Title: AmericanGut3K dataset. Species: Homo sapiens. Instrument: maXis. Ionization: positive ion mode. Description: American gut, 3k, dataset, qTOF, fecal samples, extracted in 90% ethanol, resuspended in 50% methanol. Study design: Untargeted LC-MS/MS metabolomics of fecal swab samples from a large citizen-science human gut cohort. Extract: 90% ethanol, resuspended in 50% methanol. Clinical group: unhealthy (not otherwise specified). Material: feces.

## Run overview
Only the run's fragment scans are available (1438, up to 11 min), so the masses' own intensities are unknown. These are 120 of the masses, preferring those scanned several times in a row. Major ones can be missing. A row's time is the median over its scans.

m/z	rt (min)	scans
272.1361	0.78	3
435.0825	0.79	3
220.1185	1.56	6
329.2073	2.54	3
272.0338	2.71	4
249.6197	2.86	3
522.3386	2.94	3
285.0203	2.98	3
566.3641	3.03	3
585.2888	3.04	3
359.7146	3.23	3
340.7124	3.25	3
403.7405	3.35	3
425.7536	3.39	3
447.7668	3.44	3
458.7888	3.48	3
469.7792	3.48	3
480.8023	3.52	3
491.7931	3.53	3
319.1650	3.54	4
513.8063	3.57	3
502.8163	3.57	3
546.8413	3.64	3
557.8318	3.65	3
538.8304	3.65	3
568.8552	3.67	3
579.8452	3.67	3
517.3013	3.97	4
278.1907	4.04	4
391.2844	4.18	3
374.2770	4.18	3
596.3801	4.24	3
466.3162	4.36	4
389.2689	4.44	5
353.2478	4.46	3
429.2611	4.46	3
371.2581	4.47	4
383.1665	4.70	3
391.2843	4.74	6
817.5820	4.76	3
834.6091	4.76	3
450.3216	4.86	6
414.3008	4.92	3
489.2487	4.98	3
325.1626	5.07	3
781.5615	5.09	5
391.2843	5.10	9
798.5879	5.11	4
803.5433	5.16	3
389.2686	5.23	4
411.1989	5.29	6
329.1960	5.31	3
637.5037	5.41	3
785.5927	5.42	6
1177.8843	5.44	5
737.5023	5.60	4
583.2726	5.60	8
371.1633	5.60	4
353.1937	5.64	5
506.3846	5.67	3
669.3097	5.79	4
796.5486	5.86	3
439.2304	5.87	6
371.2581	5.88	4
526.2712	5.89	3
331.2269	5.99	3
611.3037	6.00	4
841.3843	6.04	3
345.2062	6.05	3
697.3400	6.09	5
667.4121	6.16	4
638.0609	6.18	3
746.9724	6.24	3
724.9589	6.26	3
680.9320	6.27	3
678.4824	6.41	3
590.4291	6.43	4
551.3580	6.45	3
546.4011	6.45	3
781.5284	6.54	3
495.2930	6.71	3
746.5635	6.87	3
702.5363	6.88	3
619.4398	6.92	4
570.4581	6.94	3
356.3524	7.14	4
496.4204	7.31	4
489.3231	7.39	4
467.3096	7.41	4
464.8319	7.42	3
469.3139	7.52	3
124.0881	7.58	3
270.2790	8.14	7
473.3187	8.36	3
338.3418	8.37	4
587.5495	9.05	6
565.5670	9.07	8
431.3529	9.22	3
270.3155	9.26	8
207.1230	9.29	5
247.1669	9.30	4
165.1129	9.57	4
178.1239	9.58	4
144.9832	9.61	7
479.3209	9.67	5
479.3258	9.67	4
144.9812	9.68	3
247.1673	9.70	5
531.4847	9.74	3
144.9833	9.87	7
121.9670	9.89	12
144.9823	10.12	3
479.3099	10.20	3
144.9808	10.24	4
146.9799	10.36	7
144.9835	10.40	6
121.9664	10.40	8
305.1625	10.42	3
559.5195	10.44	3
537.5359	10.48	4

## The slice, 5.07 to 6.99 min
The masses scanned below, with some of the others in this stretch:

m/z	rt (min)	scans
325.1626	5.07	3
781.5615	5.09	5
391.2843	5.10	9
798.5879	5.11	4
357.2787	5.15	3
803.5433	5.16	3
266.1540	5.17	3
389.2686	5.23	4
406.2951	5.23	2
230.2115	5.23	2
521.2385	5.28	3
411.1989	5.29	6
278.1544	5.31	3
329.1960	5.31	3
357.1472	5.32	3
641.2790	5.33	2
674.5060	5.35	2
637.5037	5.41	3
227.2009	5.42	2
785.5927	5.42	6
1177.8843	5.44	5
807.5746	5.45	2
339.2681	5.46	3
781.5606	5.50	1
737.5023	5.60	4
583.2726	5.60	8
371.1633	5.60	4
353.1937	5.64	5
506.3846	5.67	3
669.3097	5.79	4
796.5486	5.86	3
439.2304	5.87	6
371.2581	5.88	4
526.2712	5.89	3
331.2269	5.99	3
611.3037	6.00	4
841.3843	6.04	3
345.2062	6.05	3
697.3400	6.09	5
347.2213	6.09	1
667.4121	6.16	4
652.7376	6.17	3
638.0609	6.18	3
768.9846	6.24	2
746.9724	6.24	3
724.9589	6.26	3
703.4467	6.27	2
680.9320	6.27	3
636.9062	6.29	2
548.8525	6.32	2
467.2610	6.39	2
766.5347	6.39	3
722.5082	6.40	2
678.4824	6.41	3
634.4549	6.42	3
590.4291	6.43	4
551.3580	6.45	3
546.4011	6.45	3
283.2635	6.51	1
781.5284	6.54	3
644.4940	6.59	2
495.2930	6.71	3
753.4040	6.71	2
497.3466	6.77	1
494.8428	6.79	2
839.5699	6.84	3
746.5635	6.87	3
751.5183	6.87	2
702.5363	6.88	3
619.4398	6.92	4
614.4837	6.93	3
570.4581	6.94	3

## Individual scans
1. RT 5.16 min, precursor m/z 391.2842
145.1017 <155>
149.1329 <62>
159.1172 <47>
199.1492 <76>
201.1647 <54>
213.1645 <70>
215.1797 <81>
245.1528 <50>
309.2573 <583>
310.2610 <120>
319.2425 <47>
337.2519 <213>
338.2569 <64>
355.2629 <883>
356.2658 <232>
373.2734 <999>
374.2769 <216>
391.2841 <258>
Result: Level 2: 12-Ketolithocholic acid | C24H38O4 | [M+H]+ | CC(CCC(=O)O)C1CCC2C3CCC4CC(O)CCC4(C)C3CC(=O)C12C Regioisomers cannot be ruled out by MS2. (Lipids and lipid-like molecules > Steroids and steroid derivatives).
Annotated peaks:
  391.2841 C24H39O4+ precursor
  373.2734 C24H37O3+
  355.2629 C24H35O2+
  337.2519 C24H33O+
  319.2425 C24H31+
  309.2573 C23H33+
  245.1528 C16H21O2+
  215.1797 C16H23+
  149.1329 C11H17+
  145.1017 C11H13+

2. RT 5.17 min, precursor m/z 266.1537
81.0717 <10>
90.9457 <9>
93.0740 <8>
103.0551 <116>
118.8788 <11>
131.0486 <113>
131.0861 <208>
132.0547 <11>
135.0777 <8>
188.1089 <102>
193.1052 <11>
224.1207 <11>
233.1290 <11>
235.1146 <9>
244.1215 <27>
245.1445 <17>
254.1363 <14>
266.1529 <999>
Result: Tentative composition C18H20NO+. Another ion of the same compound would help confirm this. Confidence 0.59.
Annotated peaks:
  266.1529 C18H20NO+ precursor
  131.0861 C10H11+
  131.0486 C9H7O+

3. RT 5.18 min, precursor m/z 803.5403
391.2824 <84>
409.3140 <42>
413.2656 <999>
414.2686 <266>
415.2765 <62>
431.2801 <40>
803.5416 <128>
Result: Elutes with scan 1, and together they fit one molecule, C24H38O4, as [M+H]+ there and [2M+Na]+ here. So this ion is probably C48H76NaO8+.
Annotated peaks:
  803.5416 C48H76NaO8+ precursor
  413.2656 C24H38NaO4+
  409.3140 C21H45O7+

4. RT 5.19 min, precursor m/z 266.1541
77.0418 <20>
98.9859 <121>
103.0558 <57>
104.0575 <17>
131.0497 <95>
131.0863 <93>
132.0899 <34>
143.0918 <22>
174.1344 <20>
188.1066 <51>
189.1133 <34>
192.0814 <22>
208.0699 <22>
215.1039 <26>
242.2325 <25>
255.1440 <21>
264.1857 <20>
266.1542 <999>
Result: Precursor loses C6H6 to 188.1066.

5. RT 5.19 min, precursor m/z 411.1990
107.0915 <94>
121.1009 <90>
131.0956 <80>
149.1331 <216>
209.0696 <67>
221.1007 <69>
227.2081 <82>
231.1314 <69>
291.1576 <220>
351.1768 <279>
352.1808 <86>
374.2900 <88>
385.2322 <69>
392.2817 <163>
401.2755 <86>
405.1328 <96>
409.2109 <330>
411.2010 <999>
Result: Precursor loses C2H4O2 to 351.1768. Small ions: 121.1009 C9H13+.

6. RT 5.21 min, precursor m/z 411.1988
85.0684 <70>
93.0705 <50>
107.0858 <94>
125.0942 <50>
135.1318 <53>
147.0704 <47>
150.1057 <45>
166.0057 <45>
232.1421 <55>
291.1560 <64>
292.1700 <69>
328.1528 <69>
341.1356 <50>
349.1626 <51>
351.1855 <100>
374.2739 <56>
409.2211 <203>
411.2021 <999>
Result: Small ions: 107.0858 C8H11+.

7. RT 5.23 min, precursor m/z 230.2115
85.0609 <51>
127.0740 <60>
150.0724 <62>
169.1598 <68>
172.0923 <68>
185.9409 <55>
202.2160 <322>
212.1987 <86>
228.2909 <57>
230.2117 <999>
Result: Ion formula C13H28NO2+; adduct and structure open.

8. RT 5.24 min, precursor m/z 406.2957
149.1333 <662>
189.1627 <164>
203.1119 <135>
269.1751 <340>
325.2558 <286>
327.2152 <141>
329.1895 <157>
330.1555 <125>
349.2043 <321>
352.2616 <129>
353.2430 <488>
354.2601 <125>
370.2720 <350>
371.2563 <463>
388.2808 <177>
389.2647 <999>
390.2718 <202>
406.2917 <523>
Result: No annotation.

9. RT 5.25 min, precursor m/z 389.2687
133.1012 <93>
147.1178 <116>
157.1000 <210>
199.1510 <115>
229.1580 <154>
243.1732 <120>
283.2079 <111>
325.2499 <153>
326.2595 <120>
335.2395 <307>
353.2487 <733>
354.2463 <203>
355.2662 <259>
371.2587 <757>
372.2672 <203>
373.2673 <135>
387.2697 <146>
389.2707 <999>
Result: Precursor loses H2O to 371.2587. Small ions: 133.1012 C10H13+.

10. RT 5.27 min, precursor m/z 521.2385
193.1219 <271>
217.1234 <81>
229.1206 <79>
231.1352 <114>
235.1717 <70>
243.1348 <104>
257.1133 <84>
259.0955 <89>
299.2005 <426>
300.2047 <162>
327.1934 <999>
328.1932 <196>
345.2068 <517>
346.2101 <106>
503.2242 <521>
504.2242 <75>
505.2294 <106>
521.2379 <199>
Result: Likely formula C27H36O10 ([M+H]+, ion C27H37O10+). Confidence 0.74.
Candidates for C27H36O10 [M+H]+, with the chance of each:
  CCCCCc1cc(O)c2c(c1)OC(C)(C)C1CCC(C(=O)OC3OC(C(=O)O)C(O)C(O)C3O)=CC21: 21%
  CCCCCc1cc(OC2OC(C(=O)O)C(O)C(O)C2O)c2c(c1)OC(C)(C)C1CCC(C(=O)O)=CC21: 3%
  not listed: 76%
Annotated peaks:
  521.2379 C27H37O10+ precursor
  345.2068 C21H29O4+
  327.1934 C21H27O3+
  299.2005 C20H27O2+
  259.0955 C15H15O4+
  193.1219 C12H17O2+

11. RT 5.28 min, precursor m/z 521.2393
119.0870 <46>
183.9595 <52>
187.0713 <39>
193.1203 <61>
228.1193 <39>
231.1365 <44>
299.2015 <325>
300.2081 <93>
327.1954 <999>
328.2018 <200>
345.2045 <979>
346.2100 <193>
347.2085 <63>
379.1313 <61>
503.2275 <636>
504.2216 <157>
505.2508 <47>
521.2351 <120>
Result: Likely formula C27H36O10 ([M+H]+, ion C27H37O10+). This scan alone may not settle the call. Confidence 0.76.
Candidates for C27H36O10 [M+H]+, with the chance of each:
  CCCCCc1cc(O)c2c(c1)OC(C)(C)C1CCC(C(=O)OC3OC(C(=O)O)C(O)C(O)C3O)=CC21: 32%
  CCCCCc1cc(OC2OC(C(=O)O)C(O)C(O)C2O)c2c(c1)OC(C)(C)C1CCC(C(=O)O)=CC21: 6%
  not listed: 62%
Annotated peaks:
  521.2351 C27H37O10+ precursor
  503.2275 C27H35O9+
  345.2045 C21H29O4+
  328.2018 C21H28O3+•
  327.1954 C21H27O3+
  231.1365 C15H19O2+

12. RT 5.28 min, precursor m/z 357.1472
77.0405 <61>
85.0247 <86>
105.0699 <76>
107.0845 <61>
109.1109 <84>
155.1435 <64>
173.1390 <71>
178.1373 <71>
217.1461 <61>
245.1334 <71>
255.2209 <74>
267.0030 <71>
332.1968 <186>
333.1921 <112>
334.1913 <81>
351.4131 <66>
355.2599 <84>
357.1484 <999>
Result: Small ions: 173.1390 C7H17N4O+, 105.0699 C8H9+.

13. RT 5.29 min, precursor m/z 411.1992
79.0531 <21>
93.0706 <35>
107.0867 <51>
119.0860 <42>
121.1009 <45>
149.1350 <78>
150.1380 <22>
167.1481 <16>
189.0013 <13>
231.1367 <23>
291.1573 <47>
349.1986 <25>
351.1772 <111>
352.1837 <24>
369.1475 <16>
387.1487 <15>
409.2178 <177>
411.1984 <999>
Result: Tentative composition C19H32NaO8+. This scan alone may not settle the call.

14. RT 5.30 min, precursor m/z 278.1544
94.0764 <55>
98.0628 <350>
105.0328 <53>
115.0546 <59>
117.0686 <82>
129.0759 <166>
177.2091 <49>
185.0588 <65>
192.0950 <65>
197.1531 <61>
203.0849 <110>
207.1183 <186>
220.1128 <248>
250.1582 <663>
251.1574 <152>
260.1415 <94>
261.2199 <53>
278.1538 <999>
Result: Tentative composition C19H20NO+.

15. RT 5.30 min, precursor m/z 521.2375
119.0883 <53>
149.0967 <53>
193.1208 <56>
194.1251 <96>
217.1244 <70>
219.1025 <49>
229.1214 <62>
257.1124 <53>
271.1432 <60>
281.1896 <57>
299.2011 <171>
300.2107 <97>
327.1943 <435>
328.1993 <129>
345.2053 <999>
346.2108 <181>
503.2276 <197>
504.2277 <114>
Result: Likely formula C27H36O10 ([M+H]+, ion C27H37O10+). Confidence 0.82.
Candidates for C27H36O10 [M+H]+, with the chance of each:
  CCCCCc1cc(O)c2c(c1)OC(C)(C)C1CCC(C(=O)OC3OC(C(=O)O)C(O)C(O)C3O)=CC21: 39%
  CCCCCc1cc(OC2OC(C(=O)O)C(O)C(O)C2O)c2c(c1)OC(C)(C)C1CCC(C(=O)O)=CC21: 7%
  not listed: 54%
Annotated peaks:
  503.2276 C27H35O9+
  345.2053 C21H29O4+
  327.1943 C21H27O3+
  299.2011 C20H27O2+
  281.1896 C20H25O+
  229.1214 C15H17O2+
  149.0967 C10H13O+

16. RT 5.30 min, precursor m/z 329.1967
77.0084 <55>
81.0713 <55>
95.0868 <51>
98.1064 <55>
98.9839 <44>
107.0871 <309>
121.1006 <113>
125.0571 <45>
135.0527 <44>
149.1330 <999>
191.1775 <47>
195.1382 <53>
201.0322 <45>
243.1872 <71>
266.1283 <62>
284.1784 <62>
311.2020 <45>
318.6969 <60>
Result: Likely formula C17H28O6 ([M+H]+, ion C17H29O6+). This scan alone may not settle the call. Confidence 0.75.
Annotated peaks:
  195.1382 C12H19O2+
  149.1330 C11H17+
  121.1006 C9H13+

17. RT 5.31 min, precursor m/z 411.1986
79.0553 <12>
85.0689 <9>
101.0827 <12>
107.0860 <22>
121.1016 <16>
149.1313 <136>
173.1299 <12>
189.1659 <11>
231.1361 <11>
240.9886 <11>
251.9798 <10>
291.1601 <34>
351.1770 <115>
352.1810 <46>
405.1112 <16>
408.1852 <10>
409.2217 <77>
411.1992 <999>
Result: Ion formula C19H32NaO8+; adduct and structure open. This scan alone may not settle the call. Confidence 0.94.
Annotated peaks:
  411.1992 C19H32NaO8+ precursor
  351.1770 C17H28NaO6+
  149.1313 C11H17+
  121.1016 C9H13+
  107.0860 C8H11+

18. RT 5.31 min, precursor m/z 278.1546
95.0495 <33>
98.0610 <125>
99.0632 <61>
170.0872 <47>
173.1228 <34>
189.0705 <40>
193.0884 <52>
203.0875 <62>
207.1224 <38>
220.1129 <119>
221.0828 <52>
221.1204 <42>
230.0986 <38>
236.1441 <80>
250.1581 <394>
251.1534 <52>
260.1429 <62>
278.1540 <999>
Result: Tentative composition C19H20NO+. This scan alone may not settle the call. Confidence 0.78.
Annotated peaks:
  278.1540 C19H20NO+ precursor
  260.1429 C19H18N+
  250.1581 C18H20N+
  221.1204 C16H15N+•
  221.0828 C15H11NO+•
  193.0884 C14H11N+•
  95.0495 C6H7O+

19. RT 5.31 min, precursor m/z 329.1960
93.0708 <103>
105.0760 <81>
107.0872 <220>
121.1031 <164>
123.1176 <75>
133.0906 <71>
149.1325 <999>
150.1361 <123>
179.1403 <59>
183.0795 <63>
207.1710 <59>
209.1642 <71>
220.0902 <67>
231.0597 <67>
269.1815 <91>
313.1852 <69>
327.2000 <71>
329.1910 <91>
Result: Tentative composition C17H29O6+. Confidence 0.53.
Annotated peaks:
  149.1325 C11H17+

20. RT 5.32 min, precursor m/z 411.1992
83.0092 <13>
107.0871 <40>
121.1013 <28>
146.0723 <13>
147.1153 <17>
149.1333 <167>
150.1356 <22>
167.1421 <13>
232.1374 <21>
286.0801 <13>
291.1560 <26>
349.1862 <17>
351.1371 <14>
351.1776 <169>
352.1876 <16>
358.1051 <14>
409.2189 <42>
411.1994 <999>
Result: Ion formula C19H32NaO8+; adduct and structure open. This scan alone may not settle the call.

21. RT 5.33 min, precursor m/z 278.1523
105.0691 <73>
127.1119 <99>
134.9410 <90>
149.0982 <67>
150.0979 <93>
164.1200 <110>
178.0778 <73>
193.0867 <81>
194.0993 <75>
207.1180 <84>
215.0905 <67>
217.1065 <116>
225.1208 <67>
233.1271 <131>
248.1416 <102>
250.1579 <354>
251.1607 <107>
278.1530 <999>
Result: Precursor loses CO to 250.1579, CH2O to 248.1416. Small ions: 127.1119 C8H15O+, 105.0691 C8H9+.

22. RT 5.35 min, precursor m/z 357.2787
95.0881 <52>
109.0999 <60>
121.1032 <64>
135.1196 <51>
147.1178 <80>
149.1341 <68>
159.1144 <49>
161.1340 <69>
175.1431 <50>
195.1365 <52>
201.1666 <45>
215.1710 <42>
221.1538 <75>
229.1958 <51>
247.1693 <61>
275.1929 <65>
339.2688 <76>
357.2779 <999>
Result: Ion formula C24H37O2+; adduct and structure open.

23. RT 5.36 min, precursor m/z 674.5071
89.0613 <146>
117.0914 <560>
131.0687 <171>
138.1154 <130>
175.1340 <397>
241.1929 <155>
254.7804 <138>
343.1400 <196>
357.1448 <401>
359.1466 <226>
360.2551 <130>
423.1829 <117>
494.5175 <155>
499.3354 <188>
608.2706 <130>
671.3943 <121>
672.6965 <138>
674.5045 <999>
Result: Tentative composition C33H72NO12+. This scan alone may not settle the call.

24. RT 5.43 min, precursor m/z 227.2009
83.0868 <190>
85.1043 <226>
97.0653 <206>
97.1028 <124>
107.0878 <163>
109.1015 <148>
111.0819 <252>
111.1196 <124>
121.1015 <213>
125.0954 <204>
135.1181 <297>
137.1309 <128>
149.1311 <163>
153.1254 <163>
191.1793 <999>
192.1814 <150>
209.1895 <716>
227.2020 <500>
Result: Precursor loses H2O to 209.1895, 2 H2O to 191.1793. Ranked ion formulas (unconfirmed): C14H27O2+ 0.91. Under C14H27O2+: fragments: 209.1895 C14H25O+, 191.1793 C14H23+, 125.0954 C8H13O+, 121.1015 C9H13+, 109.1015 C8H13+, 97.0653 C6H9O+.

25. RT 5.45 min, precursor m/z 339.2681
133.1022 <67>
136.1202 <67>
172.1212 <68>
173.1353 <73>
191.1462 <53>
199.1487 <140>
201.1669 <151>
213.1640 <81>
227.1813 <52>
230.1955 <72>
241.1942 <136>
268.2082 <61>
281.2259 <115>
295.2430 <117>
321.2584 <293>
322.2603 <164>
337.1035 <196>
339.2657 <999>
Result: Tentative composition C24H35O+.

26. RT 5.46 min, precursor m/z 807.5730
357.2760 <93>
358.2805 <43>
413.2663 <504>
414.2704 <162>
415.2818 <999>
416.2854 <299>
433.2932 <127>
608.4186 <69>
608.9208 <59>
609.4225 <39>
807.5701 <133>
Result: Ion formula C48H80NaO8+; adduct and structure open. Confidence 1.00. Class: Steroids and steroid derivatives.
Annotated peaks:
  807.5701 C48H80NaO8+ precursor
  357.2760 C22H38NaO2+

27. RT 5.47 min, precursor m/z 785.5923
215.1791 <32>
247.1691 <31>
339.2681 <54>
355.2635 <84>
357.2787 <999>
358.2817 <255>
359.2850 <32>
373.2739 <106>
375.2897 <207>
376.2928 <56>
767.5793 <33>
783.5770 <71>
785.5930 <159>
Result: Ion formula C48H81O8+; adduct and structure open. Confidence 1.00. Class: Steroids and steroid derivatives.
Annotated peaks:
  785.5930 C48H81O8+ precursor
  375.2897 C24H39O3+
  373.2739 C24H37O3+
  357.2787 C24H37O2+
  355.2635 C24H35O2+
  339.2681 C24H35O+

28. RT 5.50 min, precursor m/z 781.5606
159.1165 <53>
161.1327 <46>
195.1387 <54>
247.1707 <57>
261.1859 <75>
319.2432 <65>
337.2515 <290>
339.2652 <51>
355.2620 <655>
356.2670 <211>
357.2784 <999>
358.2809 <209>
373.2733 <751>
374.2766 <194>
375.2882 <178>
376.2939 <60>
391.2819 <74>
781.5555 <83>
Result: Ion formula C48H77O8+; adduct and structure open. Confidence 0.98. Class: Steroids and steroid derivatives.
Annotated peaks:
  781.5555 C48H77O8+ precursor
  391.2819 C24H39O4+
  375.2882 C24H39O3+
  373.2733 C24H37O3+
  357.2784 C24H37O2+
  355.2620 C24H35O2+
  337.2515 C24H33O+
  161.1327 C12H17+
  159.1165 C12H15+

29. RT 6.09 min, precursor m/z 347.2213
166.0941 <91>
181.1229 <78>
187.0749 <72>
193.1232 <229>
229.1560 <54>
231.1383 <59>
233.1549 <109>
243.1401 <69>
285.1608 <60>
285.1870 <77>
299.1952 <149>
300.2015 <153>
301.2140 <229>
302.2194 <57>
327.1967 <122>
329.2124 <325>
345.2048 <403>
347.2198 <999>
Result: Ion formula C21H31O4+; adduct and structure open.

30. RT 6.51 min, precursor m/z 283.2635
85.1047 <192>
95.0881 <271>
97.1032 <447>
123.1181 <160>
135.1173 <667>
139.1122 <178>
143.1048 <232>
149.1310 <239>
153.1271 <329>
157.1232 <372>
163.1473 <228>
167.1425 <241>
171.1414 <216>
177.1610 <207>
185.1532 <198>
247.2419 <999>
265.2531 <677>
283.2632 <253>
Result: Ion formula C18H35O2+; adduct and structure open. Confidence 1.00.
Annotated peaks:
  283.2632 C18H35O2+ precursor
  265.2531 C18H33O+
  247.2419 C18H31+
  185.1532 C11H21O2+
  167.1425 C11H19O+
  153.1271 C10H17O+
  139.1122 C9H15O+
  135.1173 C10H15+

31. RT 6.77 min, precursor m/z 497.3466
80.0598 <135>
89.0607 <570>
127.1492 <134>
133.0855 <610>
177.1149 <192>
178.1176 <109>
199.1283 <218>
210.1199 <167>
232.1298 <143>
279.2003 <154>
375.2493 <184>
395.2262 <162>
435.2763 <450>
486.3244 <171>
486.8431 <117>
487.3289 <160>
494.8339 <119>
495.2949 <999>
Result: Tentative composition C28H49O7+.

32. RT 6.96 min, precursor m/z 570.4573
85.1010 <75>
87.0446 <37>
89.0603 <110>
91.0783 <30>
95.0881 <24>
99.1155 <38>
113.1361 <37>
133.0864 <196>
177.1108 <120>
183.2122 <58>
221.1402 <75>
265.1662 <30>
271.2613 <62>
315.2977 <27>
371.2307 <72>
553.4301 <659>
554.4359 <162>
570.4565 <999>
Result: Likely formula C29H60O9 ([M+NH4]+, ion C29H64NO9+). Confidence 0.94. Class: Organooxygen compounds.
Candidates for C29H60O9 [M+NH4]+, with the chance of each:
  CCCCCCCCCCCCCOCCOCCOCCOCCOCCOCCOCCOCCO: 33%
  CC(C)CCCCCCCCCCOCCOCCOCCOCCOCCOCCOCCOCCO: 7%
  not listed: 60%
Annotated peaks:
  570.4565 C29H64NO9+ precursor
  553.4301 C29H61O9+
  221.1402 C13H19NO2+•
  177.1108 C8H17O4+
  133.0864 C6H13O3+
  89.0603 C4H9O2+
  87.0446 C4H7O2+
  85.1010 C6H13+

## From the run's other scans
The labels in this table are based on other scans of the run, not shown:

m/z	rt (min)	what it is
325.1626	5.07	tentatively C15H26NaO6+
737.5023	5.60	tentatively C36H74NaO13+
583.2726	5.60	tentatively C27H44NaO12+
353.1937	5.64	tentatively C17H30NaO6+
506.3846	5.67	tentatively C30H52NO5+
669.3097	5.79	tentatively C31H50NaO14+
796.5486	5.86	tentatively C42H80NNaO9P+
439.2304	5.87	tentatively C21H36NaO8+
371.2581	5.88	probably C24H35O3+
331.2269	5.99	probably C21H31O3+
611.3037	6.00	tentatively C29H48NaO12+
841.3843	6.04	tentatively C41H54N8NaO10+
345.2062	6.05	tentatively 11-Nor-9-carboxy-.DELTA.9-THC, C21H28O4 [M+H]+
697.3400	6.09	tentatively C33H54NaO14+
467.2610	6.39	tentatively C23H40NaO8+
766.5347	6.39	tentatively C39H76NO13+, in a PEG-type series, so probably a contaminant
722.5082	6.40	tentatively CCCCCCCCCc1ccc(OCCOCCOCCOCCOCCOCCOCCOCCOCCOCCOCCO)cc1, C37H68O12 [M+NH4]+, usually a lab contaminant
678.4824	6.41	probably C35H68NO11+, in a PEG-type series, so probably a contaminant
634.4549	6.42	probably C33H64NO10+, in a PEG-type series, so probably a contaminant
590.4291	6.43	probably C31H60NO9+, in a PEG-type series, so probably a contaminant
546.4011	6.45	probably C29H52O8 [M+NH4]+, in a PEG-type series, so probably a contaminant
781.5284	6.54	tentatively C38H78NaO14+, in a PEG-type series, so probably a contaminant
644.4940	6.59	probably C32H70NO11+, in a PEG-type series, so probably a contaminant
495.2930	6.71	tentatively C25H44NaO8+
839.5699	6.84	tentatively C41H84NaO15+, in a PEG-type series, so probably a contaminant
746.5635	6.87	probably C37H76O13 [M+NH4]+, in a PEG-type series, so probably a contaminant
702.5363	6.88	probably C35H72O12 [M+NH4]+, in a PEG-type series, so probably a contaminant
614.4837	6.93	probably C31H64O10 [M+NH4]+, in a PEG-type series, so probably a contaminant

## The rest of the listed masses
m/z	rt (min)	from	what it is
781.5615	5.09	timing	probably [2M+H]+ of the molecule that gives 391.2843 (putatively 12-Ketolithocholic acid)
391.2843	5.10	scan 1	putatively 12-Ketolithocholic acid, C24H38O4 [M+H]+
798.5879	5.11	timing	probably [2M+NH4]+ of the molecule that gives 391.2843 (putatively 12-Ketolithocholic acid)
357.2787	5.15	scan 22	probably C24H37O2+
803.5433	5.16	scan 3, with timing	probably [2M+Na]+ of the molecule that gives 391.2843 (putatively 12-Ketolithocholic acid)
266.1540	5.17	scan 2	tentatively C18H20NO+
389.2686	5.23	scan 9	unknown
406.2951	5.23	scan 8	unknown
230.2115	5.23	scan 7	probably C13H28NO2+
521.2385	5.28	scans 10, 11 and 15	probably C27H36O10 [M+H]+
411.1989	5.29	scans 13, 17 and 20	tentatively C19H32NaO8+
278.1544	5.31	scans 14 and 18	tentatively C19H20NO+
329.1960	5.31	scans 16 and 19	probably C17H28O6 [M+H]+
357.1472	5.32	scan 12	unknown
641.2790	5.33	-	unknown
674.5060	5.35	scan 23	tentatively C33H72NO12+
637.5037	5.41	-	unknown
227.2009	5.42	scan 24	unknown
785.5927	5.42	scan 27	C48H81O8+
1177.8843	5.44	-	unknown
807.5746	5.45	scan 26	C48H80NaO8+
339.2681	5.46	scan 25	tentatively C24H35O+
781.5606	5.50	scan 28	C48H77O8+
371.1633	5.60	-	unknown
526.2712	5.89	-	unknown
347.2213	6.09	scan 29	probably C21H31O4+
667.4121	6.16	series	likely an ethoxylated polymer, one of a series 44.026 Da apart in neutral mass
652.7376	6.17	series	likely an ethoxylated polymer, one of a series 44.026 Da apart in neutral mass
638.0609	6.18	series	likely an ethoxylated polymer, one of a series 44.026 Da apart in neutral mass
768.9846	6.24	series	likely an ethoxylated polymer, one of a series 44.026 Da apart in neutral mass
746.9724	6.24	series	likely an ethoxylated polymer, one of a series 44.026 Da apart in neutral mass
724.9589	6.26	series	likely an ethoxylated polymer, one of a series 44.026 Da apart in neutral mass
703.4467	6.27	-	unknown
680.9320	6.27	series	likely an ethoxylated polymer, one of a series 44.026 Da apart in neutral mass
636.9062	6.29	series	likely an ethoxylated polymer, one of a series 44.026 Da apart in neutral mass
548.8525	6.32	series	likely an ethoxylated polymer, one of a series 44.026 Da apart in neutral mass
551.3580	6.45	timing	probably [M+Na]+ of the molecule that gives 546.4011 (C29H52O8), in a PEG-type series, so probably a contaminant
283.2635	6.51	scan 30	C18H35O2+
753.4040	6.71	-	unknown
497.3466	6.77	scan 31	tentatively C28H49O7+
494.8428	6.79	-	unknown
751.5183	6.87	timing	probably [M+Na]+ of the molecule that gives 746.5635 (C37H76O13), in a PEG-type series, so probably a contaminant
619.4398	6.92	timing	probably [M+Na]+ of the molecule that gives 614.4837 (C31H64O10), in a PEG-type series, so probably a contaminant
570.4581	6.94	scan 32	probably C29H60O9 [M+NH4]+, in a PEG-type series, so probably a contaminant

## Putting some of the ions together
- At 5.10 min, 4 masses probably come from one molecule, putatively 12-Ketolithocholic acid (C24H38O4): 391.2843 [M+H]+, 781.5615 [2M+H]+, 803.5433 [2M+Na]+ and 798.5879 [2M+NH4]+.
- At 6.45 min, 2 masses probably come from one molecule, C29H52O8, in a PEG-type series, so probably a contaminant: 546.4011 [M+NH4]+ and 551.3580 [M+Na]+.
- At 6.87 min, 2 masses probably come from one molecule, C37H76O13, in a PEG-type series, so probably a contaminant: 746.5635 [M+NH4]+ and 751.5183 [M+Na]+.
- At 6.93 min, 2 masses probably come from one molecule, C31H64O10, in a PEG-type series, so probably a contaminant: 614.4837 [M+NH4]+ and 619.4398 [M+Na]+.